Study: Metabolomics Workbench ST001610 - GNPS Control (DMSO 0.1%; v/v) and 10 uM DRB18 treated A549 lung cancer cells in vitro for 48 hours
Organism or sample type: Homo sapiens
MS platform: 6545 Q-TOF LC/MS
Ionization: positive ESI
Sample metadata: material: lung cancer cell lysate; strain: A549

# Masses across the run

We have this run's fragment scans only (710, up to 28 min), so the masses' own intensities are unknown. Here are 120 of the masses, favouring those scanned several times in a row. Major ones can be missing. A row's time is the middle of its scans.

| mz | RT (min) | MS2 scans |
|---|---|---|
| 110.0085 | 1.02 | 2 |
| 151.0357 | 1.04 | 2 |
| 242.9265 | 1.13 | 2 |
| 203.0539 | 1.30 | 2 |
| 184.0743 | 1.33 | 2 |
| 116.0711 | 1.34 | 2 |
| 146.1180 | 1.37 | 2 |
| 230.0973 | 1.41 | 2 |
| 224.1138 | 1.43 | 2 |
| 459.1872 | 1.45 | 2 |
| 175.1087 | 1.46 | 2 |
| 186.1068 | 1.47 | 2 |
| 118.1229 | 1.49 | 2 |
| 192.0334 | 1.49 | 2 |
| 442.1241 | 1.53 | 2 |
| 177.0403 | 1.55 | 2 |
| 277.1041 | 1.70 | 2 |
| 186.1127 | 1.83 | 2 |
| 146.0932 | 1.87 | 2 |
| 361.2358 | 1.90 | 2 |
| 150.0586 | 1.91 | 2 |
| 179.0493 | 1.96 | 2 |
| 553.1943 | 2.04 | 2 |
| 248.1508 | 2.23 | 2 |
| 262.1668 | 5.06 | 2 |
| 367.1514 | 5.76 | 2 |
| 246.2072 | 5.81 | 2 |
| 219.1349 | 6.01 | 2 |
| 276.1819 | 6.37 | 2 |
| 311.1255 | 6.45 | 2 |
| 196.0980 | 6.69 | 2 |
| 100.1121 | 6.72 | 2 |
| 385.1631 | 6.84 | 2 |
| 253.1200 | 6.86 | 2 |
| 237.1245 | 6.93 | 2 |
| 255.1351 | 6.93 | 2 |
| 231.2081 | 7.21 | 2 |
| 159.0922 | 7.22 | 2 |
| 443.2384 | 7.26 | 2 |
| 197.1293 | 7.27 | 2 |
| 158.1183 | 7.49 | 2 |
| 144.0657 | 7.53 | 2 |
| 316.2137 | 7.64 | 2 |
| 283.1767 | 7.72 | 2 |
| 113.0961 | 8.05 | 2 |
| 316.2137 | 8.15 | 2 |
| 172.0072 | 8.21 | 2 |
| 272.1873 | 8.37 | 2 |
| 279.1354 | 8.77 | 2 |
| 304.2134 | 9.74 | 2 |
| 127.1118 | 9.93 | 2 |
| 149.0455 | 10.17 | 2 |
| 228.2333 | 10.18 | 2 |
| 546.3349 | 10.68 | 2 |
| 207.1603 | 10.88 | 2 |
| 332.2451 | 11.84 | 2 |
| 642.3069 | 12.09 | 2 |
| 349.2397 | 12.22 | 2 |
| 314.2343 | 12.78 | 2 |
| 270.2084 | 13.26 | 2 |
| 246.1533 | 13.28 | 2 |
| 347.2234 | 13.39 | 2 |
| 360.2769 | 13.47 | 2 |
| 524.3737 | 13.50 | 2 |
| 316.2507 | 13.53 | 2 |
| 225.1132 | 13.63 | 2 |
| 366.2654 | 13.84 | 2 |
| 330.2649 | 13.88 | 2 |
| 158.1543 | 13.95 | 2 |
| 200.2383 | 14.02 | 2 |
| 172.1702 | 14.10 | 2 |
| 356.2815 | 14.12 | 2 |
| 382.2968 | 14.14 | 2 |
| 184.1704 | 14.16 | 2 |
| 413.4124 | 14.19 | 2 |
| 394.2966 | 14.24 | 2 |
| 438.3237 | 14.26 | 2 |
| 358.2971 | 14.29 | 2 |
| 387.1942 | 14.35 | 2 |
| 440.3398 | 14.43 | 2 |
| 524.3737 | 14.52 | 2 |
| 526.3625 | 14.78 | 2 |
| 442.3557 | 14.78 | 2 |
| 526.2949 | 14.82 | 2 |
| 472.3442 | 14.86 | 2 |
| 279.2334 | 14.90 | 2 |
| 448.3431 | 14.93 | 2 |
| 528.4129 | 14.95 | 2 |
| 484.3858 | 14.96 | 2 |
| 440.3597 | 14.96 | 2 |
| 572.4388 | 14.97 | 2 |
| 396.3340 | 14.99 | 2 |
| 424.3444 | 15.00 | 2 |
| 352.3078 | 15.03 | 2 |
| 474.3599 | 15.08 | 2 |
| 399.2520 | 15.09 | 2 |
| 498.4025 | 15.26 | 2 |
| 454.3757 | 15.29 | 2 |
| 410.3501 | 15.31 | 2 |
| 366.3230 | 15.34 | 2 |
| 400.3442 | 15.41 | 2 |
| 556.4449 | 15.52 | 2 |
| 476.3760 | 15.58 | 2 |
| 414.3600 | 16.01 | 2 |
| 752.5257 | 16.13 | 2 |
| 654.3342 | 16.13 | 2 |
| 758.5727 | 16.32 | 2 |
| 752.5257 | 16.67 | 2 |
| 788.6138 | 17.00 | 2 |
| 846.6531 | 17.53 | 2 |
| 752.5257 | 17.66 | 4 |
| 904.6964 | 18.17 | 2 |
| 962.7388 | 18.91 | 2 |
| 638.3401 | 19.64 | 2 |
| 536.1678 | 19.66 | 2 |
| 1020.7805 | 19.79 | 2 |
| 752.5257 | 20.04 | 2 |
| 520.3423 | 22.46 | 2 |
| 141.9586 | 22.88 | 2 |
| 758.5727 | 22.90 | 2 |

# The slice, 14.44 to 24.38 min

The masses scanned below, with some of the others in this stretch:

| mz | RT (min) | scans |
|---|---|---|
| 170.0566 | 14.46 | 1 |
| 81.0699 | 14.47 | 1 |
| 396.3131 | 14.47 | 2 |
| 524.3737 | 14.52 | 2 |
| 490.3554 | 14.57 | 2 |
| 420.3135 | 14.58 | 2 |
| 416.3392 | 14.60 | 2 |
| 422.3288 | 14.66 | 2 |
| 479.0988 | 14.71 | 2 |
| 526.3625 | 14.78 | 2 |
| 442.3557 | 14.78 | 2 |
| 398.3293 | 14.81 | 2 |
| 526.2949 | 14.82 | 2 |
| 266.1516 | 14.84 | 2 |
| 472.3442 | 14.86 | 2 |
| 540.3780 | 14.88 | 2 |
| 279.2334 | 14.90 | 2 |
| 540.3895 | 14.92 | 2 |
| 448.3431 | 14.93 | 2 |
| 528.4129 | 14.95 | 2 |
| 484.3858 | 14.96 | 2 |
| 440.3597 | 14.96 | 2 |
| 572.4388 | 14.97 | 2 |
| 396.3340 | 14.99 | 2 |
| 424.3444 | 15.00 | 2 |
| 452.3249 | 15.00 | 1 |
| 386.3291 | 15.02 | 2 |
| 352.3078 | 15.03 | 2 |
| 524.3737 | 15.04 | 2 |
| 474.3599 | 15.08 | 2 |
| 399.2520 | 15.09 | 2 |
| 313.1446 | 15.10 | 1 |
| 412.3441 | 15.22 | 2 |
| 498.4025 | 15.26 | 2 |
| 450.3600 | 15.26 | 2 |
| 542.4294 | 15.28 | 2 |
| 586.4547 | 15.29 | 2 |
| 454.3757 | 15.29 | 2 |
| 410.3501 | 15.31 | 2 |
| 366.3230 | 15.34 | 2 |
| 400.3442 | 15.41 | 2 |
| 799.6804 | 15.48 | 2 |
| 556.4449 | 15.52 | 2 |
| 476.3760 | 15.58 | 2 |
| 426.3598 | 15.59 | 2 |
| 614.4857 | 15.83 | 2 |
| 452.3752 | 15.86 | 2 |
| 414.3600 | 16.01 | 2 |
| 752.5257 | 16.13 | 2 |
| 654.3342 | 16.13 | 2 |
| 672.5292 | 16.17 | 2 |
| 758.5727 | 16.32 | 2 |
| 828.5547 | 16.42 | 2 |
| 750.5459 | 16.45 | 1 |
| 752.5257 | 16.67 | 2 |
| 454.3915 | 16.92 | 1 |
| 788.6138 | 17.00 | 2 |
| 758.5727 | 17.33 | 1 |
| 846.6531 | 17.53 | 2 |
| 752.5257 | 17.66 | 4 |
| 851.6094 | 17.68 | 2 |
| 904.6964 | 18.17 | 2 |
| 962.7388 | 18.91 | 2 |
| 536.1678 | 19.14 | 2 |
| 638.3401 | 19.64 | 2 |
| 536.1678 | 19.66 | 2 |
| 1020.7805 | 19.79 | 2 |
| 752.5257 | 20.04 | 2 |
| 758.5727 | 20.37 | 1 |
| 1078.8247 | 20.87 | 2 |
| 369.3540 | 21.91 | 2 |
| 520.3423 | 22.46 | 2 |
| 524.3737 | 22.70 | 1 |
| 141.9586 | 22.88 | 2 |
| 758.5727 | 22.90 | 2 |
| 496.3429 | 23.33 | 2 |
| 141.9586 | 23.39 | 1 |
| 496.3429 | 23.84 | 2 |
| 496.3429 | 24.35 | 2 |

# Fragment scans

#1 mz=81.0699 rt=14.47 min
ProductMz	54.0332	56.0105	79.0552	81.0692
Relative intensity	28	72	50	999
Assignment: Composition C6H9+; not identified further. A better scan would help confirm this.

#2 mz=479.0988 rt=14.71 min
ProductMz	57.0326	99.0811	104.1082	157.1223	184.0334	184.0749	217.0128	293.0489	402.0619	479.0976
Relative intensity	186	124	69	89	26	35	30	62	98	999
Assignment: Small ions: 99.0811 C6H11O+, 57.0326 C3H5O+.

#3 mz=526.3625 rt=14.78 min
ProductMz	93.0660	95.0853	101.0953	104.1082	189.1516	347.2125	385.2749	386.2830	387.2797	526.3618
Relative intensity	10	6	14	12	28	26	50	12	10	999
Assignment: Composition C25H52NO10+; not identified further. A better scan would help confirm this.

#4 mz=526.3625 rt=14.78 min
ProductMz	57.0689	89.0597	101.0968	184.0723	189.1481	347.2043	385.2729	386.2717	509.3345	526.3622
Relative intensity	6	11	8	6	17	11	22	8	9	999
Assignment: Composition C25H52NO10+; not identified further. A better scan would help confirm this. Confidence 0.94.
Fragment ions: m/z 57.0689 C4H9+; m/z 89.0597 C4H9O2+; m/z 101.0968 C6H13O+; m/z 189.1481 C10H21O3+; m/z 509.3345 C25H49O10+ (NH3 lost); m/z 526.3622 C25H52NO10+ (precursor)

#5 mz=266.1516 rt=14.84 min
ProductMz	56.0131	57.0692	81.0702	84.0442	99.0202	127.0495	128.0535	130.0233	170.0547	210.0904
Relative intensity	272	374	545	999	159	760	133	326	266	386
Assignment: Likely formula C13H19N3O3 ([M+H]+, ion C13H20N3O3+). A better scan would help confirm this. Confidence 0.76.
Fragment ions: m/z 56.0131 C2H2NO+; m/z 57.0692 C4H9+; m/z 81.0702 C6H9+; m/z 84.0442 C4H6NO+; m/z 127.0495 C5H7N2O2+

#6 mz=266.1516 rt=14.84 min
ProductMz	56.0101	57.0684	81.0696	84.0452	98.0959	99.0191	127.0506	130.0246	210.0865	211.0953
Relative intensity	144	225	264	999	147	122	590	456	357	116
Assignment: Likely formula C13H19N3O3 ([M+H]+, ion C13H20N3O3+). Confidence 0.73.
Fragment ions: m/z 81.0696 C6H9+; m/z 84.0452 C4H6NO+; m/z 98.0959 C6H12N+; m/z 99.0191 C3H3N2O2+; m/z 127.0506 C5H7N2O2+; m/z 130.0246 C3H4N3O3+; m/z 210.0865 C9H12N3O3+ (C4H8 lost); m/z 211.0953 C9H13N3O3+•
Candidates for C13H19N3O3 [M+H]+, with the chance of each: C=CCn1c(=O)n(CC=C)c(=O)n(C(C)(C)C)c1=O (in silico) (0.10); 1-butyl-3,5-bis(prop-2-enyl)-1,3,5-triazinane-2,4,6-trione, C=CCn1c(=O)n(CC=C)c(=O)n(CCCC)c1=O (0.04); other (0.86)

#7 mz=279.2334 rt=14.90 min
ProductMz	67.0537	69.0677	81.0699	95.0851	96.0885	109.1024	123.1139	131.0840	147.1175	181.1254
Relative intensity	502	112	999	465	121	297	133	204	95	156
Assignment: Composition C18H31O2+; not identified further. A better scan would help confirm this. Confidence 0.98.
Fragment ions: m/z 67.0537 C5H7+; m/z 81.0699 C6H9+; m/z 95.0851 C7H11+; m/z 147.1175 C11H15+

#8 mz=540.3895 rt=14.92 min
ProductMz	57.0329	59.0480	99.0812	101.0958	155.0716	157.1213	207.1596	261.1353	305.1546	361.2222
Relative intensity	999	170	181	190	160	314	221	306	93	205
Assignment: Small ions: 99.0812 C6H11O+, 59.0480 C3H7O+, 57.0329 C3H5O+.

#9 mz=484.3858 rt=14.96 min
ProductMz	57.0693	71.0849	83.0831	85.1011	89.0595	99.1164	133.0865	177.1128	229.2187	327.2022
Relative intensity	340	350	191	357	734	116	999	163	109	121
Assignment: Tentatively CCCCCCCCCCOCCOCCOCCOCCOCCOCCOCCO or a related isomer (C24H50O8, [M+NH4]+). Confidence 0.66. Class: Organooxygen compounds.
Fragment ions: m/z 57.0693 C4H9+; m/z 71.0849 C5H11+; m/z 85.1011 C6H13+; m/z 89.0595 C4H9O2+; m/z 99.1164 C7H15+; m/z 133.0865 C6H13O3+; m/z 177.1128 C8H17O4+; m/z 327.2022 C14H31O8+

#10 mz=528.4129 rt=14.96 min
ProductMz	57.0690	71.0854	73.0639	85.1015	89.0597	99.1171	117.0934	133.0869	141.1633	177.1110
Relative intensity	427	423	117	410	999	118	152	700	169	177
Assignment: Tentatively CCCCCCCCCCOCCOCCOCCOCCOCCOCCOCCOCCO or a related isomer (C26H54O9, [M+NH4]+). Confidence 0.70. Class: Organooxygen compounds.
Fragment ions: m/z 57.0690 C4H9+; m/z 71.0854 C5H11+; m/z 73.0639 C4H9O+; m/z 85.1015 C6H13+; m/z 89.0597 C4H9O2+; m/z 99.1171 C7H15+; m/z 133.0869 C6H13O3+; m/z 141.1633 C10H21+; m/z 177.1110 C8H17O4+

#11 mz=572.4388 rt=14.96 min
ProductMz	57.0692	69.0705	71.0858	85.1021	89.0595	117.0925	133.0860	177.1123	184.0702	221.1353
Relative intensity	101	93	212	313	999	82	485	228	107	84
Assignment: Tentatively CCCCCCCCCCOCCOCCOCCOCCOCCOCCOCCOCCOCCO or a related isomer (C28H58O10, [M+NH4]+). Confidence 0.51.
Fragment ions: m/z 57.0692 C4H9+; m/z 69.0705 C5H9+; m/z 71.0858 C5H11+; m/z 85.1021 C6H13+; m/z 89.0595 C4H9O2+; m/z 133.0860 C6H13O3+; m/z 177.1123 C8H17O4+

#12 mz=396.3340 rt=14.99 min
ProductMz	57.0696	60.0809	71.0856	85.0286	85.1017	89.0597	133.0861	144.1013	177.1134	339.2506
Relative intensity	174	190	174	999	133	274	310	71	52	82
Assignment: Tentative composition C20H46NO6+. This spectrum alone may not be enough to confirm it. Confidence 0.54.
Fragment ions: m/z 57.0696 C4H9+; m/z 71.0856 C5H11+; m/z 85.0286 C4H5O2+; m/z 85.1017 C6H13+; m/z 89.0597 C4H9O2+; m/z 133.0861 C6H13O3+
Candidates for C20H42O6 [M+NH4]+, with the chance of each: 2-[2-[2-[2-(2-decoxyethoxy)ethoxy]ethoxy]ethoxy]ethanol, CCCCCCCCCCOCCOCCOCCOCCOCCO (0.25); CCCCC(C)CCCCOCCOCCOCCOCCOCCO (0.03); other (0.72)

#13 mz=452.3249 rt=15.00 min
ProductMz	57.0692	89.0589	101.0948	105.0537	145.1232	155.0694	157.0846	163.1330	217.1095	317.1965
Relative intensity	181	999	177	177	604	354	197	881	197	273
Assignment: [M+NH4]+ of C22H42O8; probably Bis[2-(2-butoxyethoxy)ethyl] hexandioate, CCCCOCCOCCOC(=O)CCCCC(=O)OCCOCCOCCCC or a near isomer. Confidence 0.83.
Fragment ions: m/z 57.0692 C4H9+; m/z 89.0589 C4H9O2+; m/z 105.0537 C4H9O3+; m/z 145.1232 C8H17O2+; m/z 155.0694 C8H11O3+; m/z 163.1330 C8H19O3+; m/z 217.1095 C13H15NO2+•
Candidates for C22H42O8 [M+NH4]+, with the chance of each: Bis[2-(2-butoxyethoxy)ethyl] hexandioate, CCCCOCCOCCOC(=O)CCCCC(=O)OCCOCCOCCCC (0.46); bis[2-(2-butoxyethoxy)ethyl] 2-propylpropanedioate, CCCCOCCOCCOC(=O)C(CCC)C(=O)OCCOCCOCCCC (0.03); other (0.51)

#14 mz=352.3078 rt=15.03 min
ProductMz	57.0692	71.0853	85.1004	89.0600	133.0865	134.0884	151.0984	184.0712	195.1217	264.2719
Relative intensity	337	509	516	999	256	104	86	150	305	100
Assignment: Tentatively 2-[2-[2-(2-decoxyethoxy)ethoxy]ethoxy]ethanol, CCCCCCCCCCOCCOCCOCCOCCO or a related isomer (C18H38O5, [M+NH4]+). Confidence 0.56. Class: Organooxygen compounds.
Fragment ions: m/z 57.0692 C4H9+; m/z 71.0853 C5H11+; m/z 85.1004 C6H13+; m/z 195.1217 C8H19O5+

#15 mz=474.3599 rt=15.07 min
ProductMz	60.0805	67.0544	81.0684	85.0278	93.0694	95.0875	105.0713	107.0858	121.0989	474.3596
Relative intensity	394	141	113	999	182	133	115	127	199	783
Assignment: Small ions: 107.0858 C8H11+, 93.0694 C7H9+, 85.0278 C4H5O2+, 67.0544 C5H7+, 60.0805 C3H10N+.

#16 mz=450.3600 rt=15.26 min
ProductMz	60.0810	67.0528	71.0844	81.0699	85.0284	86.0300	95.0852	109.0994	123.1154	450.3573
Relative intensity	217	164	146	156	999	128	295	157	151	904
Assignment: Small ions: 95.0852 C7H11+, 85.0284 C4H5O2+, 81.0699 C6H9+, 60.0810 C3H10N+. Tentative formulas, best first: C27H48NO4+, score 0.49.

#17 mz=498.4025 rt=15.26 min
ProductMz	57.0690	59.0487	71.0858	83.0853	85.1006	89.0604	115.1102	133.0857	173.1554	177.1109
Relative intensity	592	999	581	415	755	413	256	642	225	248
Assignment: Tentative composition C25H56NO8+. Confidence 0.69.
Fragment ions: m/z 57.0690 C4H9+; m/z 59.0487 C3H7O+; m/z 71.0858 C5H11+; m/z 83.0853 C6H11+; m/z 85.1006 C6H13+; m/z 89.0604 C4H9O2+; m/z 133.0857 C6H13O3+; m/z 177.1109 C8H17O4+
Candidates for C25H52O8 [M+NH4]+, with the chance of each: CCCCCCCCCCCOCCOCCOCCOCCOCCOCCOCCO (0.29); CCCCCCCCCCOCC(C)OCCOCCOCCOCCOCCOCCO (0.15); other (0.56)

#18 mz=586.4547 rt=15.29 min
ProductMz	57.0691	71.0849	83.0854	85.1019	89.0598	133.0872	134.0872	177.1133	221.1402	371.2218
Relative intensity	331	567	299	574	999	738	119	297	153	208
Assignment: Tentatively CCCCCCCCCCCOCCOCCOCCOCCOCCOCCOCCOCCOCCO or a related isomer (C29H60O10, [M+NH4]+). Confidence 0.59. Class: Organooxygen compounds.
Fragment ions: m/z 57.0691 C4H9+; m/z 71.0849 C5H11+; m/z 83.0854 C6H11+; m/z 85.1019 C6H13+; m/z 89.0598 C4H9O2+; m/z 177.1133 C8H17O4+; m/z 221.1402 C13H19NO2+•

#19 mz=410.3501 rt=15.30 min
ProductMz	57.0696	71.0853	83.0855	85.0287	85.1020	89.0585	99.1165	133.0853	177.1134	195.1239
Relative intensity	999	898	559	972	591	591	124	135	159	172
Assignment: Small ions: 99.1165 C7H15+, 85.1020 C6H13+, 85.0287 C4H5O2+, 83.0855 C6H11+, 71.0853 C5H11+, 57.0696 C4H9+.

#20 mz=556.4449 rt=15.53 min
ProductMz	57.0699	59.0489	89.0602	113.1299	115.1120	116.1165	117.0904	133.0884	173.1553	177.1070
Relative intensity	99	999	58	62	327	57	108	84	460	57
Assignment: Tentatively Octaethylene glycol monododecyl ether, CCCCCCCCCCCCOCCOCCOCCOCCOCCOCCOCCOCCO or a related isomer (C28H58O9, [M+NH4]+). Confidence 0.70. Class: Organooxygen compounds. A better scan would help confirm this.
Fragment ions: m/z 57.0699 C4H9+; m/z 59.0489 C3H7O+; m/z 89.0602 C4H9O2+; m/z 115.1120 C7H15O+; m/z 117.0904 C6H13O2+

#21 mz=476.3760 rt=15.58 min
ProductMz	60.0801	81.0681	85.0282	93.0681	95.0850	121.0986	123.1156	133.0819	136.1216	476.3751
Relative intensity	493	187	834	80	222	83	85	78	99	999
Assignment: Tentative composition C29H50NO4+. Confidence 0.86. Class: Fatty Acyls. A better scan would help confirm this.
Fragment ions: m/z 60.0801 C3H10N+; m/z 85.0282 C4H5O2+; m/z 95.0850 C7H11+; m/z 476.3751 C29H50NO4+ (precursor)

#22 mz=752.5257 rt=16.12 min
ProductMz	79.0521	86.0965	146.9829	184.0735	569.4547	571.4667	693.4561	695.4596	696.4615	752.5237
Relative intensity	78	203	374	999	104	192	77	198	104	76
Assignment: Likely the lipid PC 34:5 (C42H74NO8P, [M+H]+). Confidence 0.78.
Fragment ions: m/z 86.0965 C5H12N+; m/z 184.0735 C5H15NO4P+; m/z 696.4615 C38H67NO8P+ (C4H8 lost); m/z 752.5237 C42H75NO8P+ (precursor)

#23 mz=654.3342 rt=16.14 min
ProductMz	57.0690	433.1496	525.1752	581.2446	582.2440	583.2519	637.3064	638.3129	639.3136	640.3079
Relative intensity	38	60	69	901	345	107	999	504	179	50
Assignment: Tentative composition C33H54NO8P2+. This spectrum alone may not be enough to confirm it. Confidence 0.64.
Fragment ions: m/z 581.2446 C29H43O8P2+ (C4H11N lost); m/z 637.3064 C33H51O8P2+ (NH3 lost); m/z 638.3129 C33H52O8P2+•
Candidates for C33H50O8P2 [M+NH4]+, with the chance of each: CC(C)(C)c1ccc(OP2(=O)OCC3(CO2)COP(=O)(Oc2ccc(C(C)(C)C)cc2C(C)(C)C)OC3)c(C(C)(C)C)c1 (0.30); other (0.70)

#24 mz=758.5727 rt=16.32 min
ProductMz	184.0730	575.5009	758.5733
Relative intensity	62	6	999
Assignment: Likely the lipid PC 34:2 (C42H80NO8P, [M+H]+). A better scan would help confirm this. Confidence 0.81.
Fragment ions: m/z 184.0730 C5H15NO4P+; m/z 575.5009 C37H67O4+; m/z 758.5733 C42H81NO8P+ (precursor)

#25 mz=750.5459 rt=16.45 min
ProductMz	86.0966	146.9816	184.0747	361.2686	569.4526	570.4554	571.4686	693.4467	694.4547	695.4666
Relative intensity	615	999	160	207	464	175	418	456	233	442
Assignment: Tentative composition C43H77NO7P+.

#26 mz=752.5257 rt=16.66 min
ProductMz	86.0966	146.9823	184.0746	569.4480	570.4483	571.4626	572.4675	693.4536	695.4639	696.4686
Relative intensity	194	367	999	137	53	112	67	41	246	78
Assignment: Likely the lipid PC 34:5 (C42H74NO8P, [M+H]+). Confidence 0.83.
Fragment ions: m/z 86.0966 C5H12N+; m/z 572.4675 C36H62NO4+; m/z 693.4536 C39H66O8P+ (C3H9N lost); m/z 695.4639 C39H68O8P+ (C3H7N lost)

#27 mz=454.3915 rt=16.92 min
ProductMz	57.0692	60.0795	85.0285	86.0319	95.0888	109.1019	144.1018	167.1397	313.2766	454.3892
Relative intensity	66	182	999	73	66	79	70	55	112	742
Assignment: Composition C27H52NO4+; not identified further. A better scan would help confirm this. Confidence 0.94.
Fragment ions: m/z 57.0692 C4H9+; m/z 85.0285 C4H5O2+; m/z 109.1019 C8H13+; m/z 144.1018 C7H14NO2+; m/z 454.3892 C27H52NO4+ (precursor)

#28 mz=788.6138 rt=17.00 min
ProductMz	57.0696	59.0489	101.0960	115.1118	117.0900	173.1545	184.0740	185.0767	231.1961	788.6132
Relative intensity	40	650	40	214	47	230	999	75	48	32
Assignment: Small ions: 173.1545 C10H21O2+, 59.0489 C3H7O+.

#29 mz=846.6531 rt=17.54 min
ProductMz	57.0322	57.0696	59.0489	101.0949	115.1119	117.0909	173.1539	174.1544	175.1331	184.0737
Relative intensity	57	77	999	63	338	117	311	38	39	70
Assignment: Small ions: 59.0489 C3H7O+, 57.0696 C4H9+.

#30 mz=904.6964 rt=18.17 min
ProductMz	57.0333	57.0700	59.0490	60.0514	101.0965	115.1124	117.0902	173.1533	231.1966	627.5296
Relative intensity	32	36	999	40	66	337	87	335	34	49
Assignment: Tentative composition C46H98NO15+. Confidence 0.59.
Fragment ions: m/z 59.0490 C3H7O+; m/z 101.0965 C6H13O+; m/z 115.1124 C7H15O+; m/z 117.0902 C6H13O2+; m/z 173.1533 C10H21O2+

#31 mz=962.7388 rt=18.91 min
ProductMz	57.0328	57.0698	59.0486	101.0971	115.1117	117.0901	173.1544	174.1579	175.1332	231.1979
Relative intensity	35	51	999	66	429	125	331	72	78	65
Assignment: Small ions: 173.1544 C10H21O2+, 101.0971 C6H13O+, 59.0486 C3H7O+, 57.0698 C4H9+.

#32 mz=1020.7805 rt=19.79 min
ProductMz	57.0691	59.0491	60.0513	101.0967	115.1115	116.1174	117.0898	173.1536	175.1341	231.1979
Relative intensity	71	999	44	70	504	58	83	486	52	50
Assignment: Small ions: 101.0967 C6H13O+, 59.0491 C3H7O+, 57.0691 C4H9+.

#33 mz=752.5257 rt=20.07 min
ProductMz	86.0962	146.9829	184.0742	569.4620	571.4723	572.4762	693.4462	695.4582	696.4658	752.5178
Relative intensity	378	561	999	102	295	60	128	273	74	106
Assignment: Likely the lipid PC 34:5 (C42H74NO8P, [M+H]+). A better scan would help confirm this. Confidence 0.71.
Fragment ions: m/z 86.0962 C5H12N+; m/z 184.0742 C5H15NO4P+; m/z 571.4723 C37H63O4+; m/z 693.4462 C39H66O8P+ (C3H9N lost); m/z 752.5178 C42H75NO8P+ (precursor)

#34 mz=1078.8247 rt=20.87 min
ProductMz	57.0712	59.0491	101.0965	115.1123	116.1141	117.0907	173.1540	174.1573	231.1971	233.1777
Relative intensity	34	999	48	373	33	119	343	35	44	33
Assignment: Small ions: 115.1123 C7H15O+, 59.0491 C3H7O+.

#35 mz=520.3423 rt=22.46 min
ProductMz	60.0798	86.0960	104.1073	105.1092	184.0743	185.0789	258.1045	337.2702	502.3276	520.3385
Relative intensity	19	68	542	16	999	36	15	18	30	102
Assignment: Level 3: LPC 18:2 | C26H50NO7P | [M+H]+. Double-bond position and branching are not determined.
Fragment ions: m/z 86.0960 C5H12N+; m/z 104.1073 C5H14NO+; m/z 184.0743 C5H15NO4P+; m/z 520.3385 C26H51NO7P+ (precursor)

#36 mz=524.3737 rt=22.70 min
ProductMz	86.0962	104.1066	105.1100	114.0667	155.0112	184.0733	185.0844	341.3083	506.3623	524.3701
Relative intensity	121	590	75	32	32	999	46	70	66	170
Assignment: Lipid: LPC 18:0 (C26H54NO7P, [M+H]+).
Fragment ions: m/z 86.0962 C5H12N+; m/z 104.1066 C5H14NO+; m/z 184.0733 C5H15NO4P+; m/z 506.3623 C26H53NO6P+ (H2O lost); m/z 524.3701 C26H55NO7P+ (precursor)

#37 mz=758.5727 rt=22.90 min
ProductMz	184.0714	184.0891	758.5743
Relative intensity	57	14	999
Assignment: Composition C42H81NO8P+; not identified further. A better scan would help confirm this.

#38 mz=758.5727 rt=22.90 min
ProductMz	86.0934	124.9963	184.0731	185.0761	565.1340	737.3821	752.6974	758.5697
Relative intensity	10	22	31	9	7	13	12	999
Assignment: Lipid: PC 34:2 (C42H80NO8P, [M+H]+).
Fragment ions: m/z 184.0731 C5H15NO4P+; m/z 758.5697 C42H81NO8P+ (precursor)

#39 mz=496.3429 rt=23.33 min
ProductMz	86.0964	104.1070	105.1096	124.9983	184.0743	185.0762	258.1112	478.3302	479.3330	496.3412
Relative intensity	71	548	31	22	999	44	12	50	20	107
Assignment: [M+H]+ of LPC 16:0, C24H50NO7P (rule-based lipid annotation).
Fragment ions: m/z 86.0964 C5H12N+; m/z 104.1070 C5H14NO+; m/z 184.0743 C5H15NO4P+; m/z 478.3302 C24H49NO6P+ (H2O lost); m/z 496.3412 C24H51NO7P+ (precursor)

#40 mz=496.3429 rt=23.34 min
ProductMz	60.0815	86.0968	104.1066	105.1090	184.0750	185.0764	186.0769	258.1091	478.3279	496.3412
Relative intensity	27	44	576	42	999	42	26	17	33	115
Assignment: Lipid: LPC 16:0 (C24H50NO7P, [M+H]+). Branching and the place of the chain on the backbone are not determined.
Fragment ions: m/z 86.0968 C5H12N+; m/z 104.1066 C5H14NO+; m/z 184.0750 C12H10NO+; m/z 496.3412 C24H51NO7P+ (precursor)

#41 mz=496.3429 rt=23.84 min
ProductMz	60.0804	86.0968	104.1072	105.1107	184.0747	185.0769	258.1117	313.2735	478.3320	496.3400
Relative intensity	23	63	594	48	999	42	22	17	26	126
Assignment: Fragments are those of a lysophosphatidylcholine. Mass fits LPC 16:0, C24H50NO7P, as [M+H]+. Branching and the place of the chain on the backbone are not determined.
Fragment ions: m/z 86.0968 C5H12N+; m/z 104.1072 C5H14NO+; m/z 184.0747 C12H10NO+; m/z 496.3400 C24H51NO7P+ (precursor)

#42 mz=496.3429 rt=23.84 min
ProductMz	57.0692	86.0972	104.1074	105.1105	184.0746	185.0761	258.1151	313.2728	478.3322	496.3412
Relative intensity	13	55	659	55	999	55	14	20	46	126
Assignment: Level 3: LPC 16:0 | C24H50NO7P | [M+H]+. Branching and the place of the chain on the backbone are not determined.
Fragment ions: m/z 86.0972 C5H12N+; m/z 104.1074 C5H14NO+; m/z 478.3322 C24H49NO6P+ (H2O lost); m/z 496.3412 C24H51NO7P+ (precursor)

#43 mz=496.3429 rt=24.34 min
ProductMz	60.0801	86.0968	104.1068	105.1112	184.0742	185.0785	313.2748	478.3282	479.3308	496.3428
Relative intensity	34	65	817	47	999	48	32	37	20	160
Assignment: lysophosphatidylcholine; LPC 16:0; C24H50NO7P; [M+H]+.
Fragment ions: m/z 86.0968 C5H12N+; m/z 104.1068 C5H14NO+; m/z 184.0742 C5H15NO4P+; m/z 496.3428 C24H51NO7P+ (precursor)

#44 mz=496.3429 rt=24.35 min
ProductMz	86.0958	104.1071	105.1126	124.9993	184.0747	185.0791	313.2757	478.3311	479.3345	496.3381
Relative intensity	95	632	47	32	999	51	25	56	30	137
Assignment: lysophosphatidylcholine; LPC 16:0; C24H50NO7P; [M+H]+.
Fragment ions: m/z 86.0958 C5H12N+; m/z 104.1071 C5H14NO+; m/z 184.0747 C12H10NO+; m/z 478.3311 C24H49NO6P+ (H2O lost); m/z 496.3381 C24H51NO7P+ (precursor)

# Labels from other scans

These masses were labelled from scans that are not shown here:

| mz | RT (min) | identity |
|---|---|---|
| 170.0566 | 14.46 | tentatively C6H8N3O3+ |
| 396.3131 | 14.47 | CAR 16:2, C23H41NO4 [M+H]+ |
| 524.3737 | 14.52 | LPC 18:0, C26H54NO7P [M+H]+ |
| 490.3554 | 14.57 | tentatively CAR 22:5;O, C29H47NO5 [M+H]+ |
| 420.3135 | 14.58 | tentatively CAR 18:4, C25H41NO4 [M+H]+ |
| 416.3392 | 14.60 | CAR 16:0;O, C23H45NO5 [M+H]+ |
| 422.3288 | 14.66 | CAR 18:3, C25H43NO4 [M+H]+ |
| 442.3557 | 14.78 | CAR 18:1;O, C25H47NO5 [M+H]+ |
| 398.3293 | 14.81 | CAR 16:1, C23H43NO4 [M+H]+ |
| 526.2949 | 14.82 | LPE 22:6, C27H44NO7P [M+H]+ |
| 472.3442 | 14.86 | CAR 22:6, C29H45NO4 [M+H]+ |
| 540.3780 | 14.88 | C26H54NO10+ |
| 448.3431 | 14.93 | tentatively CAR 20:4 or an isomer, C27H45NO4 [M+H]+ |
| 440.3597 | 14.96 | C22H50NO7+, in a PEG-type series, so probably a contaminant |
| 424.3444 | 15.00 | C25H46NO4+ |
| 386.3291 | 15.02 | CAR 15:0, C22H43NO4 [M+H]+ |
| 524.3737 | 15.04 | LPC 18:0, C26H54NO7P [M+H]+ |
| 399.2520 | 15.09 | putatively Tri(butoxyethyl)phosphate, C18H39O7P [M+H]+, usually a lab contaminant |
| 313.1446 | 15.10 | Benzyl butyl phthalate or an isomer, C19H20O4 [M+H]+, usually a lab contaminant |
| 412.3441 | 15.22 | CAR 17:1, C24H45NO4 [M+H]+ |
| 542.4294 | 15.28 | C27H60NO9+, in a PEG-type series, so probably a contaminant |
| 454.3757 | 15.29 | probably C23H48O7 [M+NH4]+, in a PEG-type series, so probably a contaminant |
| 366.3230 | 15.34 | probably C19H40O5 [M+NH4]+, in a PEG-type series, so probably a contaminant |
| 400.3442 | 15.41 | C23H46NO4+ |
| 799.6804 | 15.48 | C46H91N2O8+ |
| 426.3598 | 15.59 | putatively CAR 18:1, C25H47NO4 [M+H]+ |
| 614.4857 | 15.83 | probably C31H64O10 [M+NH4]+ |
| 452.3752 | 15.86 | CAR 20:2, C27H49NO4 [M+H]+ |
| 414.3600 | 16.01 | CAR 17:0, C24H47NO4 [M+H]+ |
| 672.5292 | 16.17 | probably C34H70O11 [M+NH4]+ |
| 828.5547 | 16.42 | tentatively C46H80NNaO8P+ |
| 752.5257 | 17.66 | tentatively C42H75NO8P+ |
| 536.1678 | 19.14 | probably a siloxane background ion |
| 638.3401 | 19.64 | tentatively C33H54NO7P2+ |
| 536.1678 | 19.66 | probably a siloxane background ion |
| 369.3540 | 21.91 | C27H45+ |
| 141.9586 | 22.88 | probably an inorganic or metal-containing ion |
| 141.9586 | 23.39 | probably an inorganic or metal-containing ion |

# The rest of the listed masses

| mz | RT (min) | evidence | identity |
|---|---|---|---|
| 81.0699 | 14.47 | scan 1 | probably C6H9+ |
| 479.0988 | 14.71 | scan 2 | unassigned |
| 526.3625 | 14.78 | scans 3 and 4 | probably C25H52NO10+ |
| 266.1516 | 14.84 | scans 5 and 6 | probably C13H19N3O3 [M+H]+ |
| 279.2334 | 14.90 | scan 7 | probably C18H31O2+ |
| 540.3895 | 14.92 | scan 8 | unassigned |
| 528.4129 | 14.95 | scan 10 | tentatively CCCCCCCCCCOCCOCCOCCOCCOCCOCCOCCOCCO or an isomer, C26H54O9 [M+NH4]+, usually a lab contaminant |
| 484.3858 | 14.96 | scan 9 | tentatively CCCCCCCCCCOCCOCCOCCOCCOCCOCCOCCO or an isomer, C24H50O8 [M+NH4]+, usually a lab contaminant |
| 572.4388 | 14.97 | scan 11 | tentatively CCCCCCCCCCOCCOCCOCCOCCOCCOCCOCCOCCOCCO or an isomer, C28H58O10 [M+NH4]+, usually a lab contaminant |
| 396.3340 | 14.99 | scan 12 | tentatively C20H46NO6+, in a PEG-type series, so probably a contaminant |
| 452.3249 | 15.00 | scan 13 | likely Bis[2-(2-butoxyethoxy)ethyl] hexandioate or an isomer, C22H42O8 [M+NH4]+, usually a lab contaminant |
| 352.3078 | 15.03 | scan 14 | tentatively 2-[2-[2-(2-decoxyethoxy)ethoxy]ethoxy]ethanol or an isomer, C18H38O5 [M+NH4]+, usually a lab contaminant |
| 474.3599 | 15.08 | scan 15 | unassigned |
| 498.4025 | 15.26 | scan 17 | tentatively C25H56NO8+, in a PEG-type series, so probably a contaminant |
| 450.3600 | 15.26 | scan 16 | unassigned |
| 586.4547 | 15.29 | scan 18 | tentatively CCCCCCCCCCCOCCOCCOCCOCCOCCOCCOCCOCCOCCO or an isomer, C29H60O10 [M+NH4]+, usually a lab contaminant |
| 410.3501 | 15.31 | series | probably a PEG-type polymer or detergent, in a series with steps of C2H4O |
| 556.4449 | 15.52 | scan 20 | tentatively Octaethylene glycol monododecyl ether or an isomer, C28H58O9 [M+NH4]+, usually a lab contaminant |
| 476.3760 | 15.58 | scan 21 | tentatively C29H50NO4+ |
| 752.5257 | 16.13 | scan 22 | likely PC 34:5, C42H74NO8P [M+H]+ |
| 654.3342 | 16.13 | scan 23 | tentatively C33H54NO8P2+ |
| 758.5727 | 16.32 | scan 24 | likely PC 34:2, C42H80NO8P [M+H]+ |
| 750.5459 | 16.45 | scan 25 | tentatively C43H77NO7P+ |
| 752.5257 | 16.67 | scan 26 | likely PC 34:5, C42H74NO8P [M+H]+ |
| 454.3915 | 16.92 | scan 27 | probably C27H52NO4+ |
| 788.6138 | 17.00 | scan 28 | unassigned |
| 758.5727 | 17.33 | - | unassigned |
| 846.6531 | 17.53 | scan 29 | unassigned |
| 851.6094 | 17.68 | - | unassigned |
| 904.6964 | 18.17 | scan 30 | tentatively C46H98NO15+ |
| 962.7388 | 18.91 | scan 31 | unassigned |
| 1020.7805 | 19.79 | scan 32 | unassigned |
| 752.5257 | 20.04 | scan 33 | likely PC 34:5, C42H74NO8P [M+H]+ |
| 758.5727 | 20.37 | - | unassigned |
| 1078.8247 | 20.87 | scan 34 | unassigned |
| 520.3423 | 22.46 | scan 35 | LPC 18:2, C26H50NO7P [M+H]+ |
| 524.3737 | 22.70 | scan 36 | LPC 18:0, C26H54NO7P [M+H]+ |
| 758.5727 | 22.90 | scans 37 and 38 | PC 34:2, C42H80NO8P [M+H]+ |
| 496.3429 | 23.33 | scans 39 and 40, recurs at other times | LPC 16:0, C24H50NO7P [M+H]+ (perhaps background, or a peak's tail) |
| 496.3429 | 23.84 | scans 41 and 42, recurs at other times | LPC 16:0, C24H50NO7P [M+H]+ (perhaps background, or a peak's tail) |
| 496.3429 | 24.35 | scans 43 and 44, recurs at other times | LPC 16:0, C24H50NO7P [M+H]+ (perhaps background, or a peak's tail) |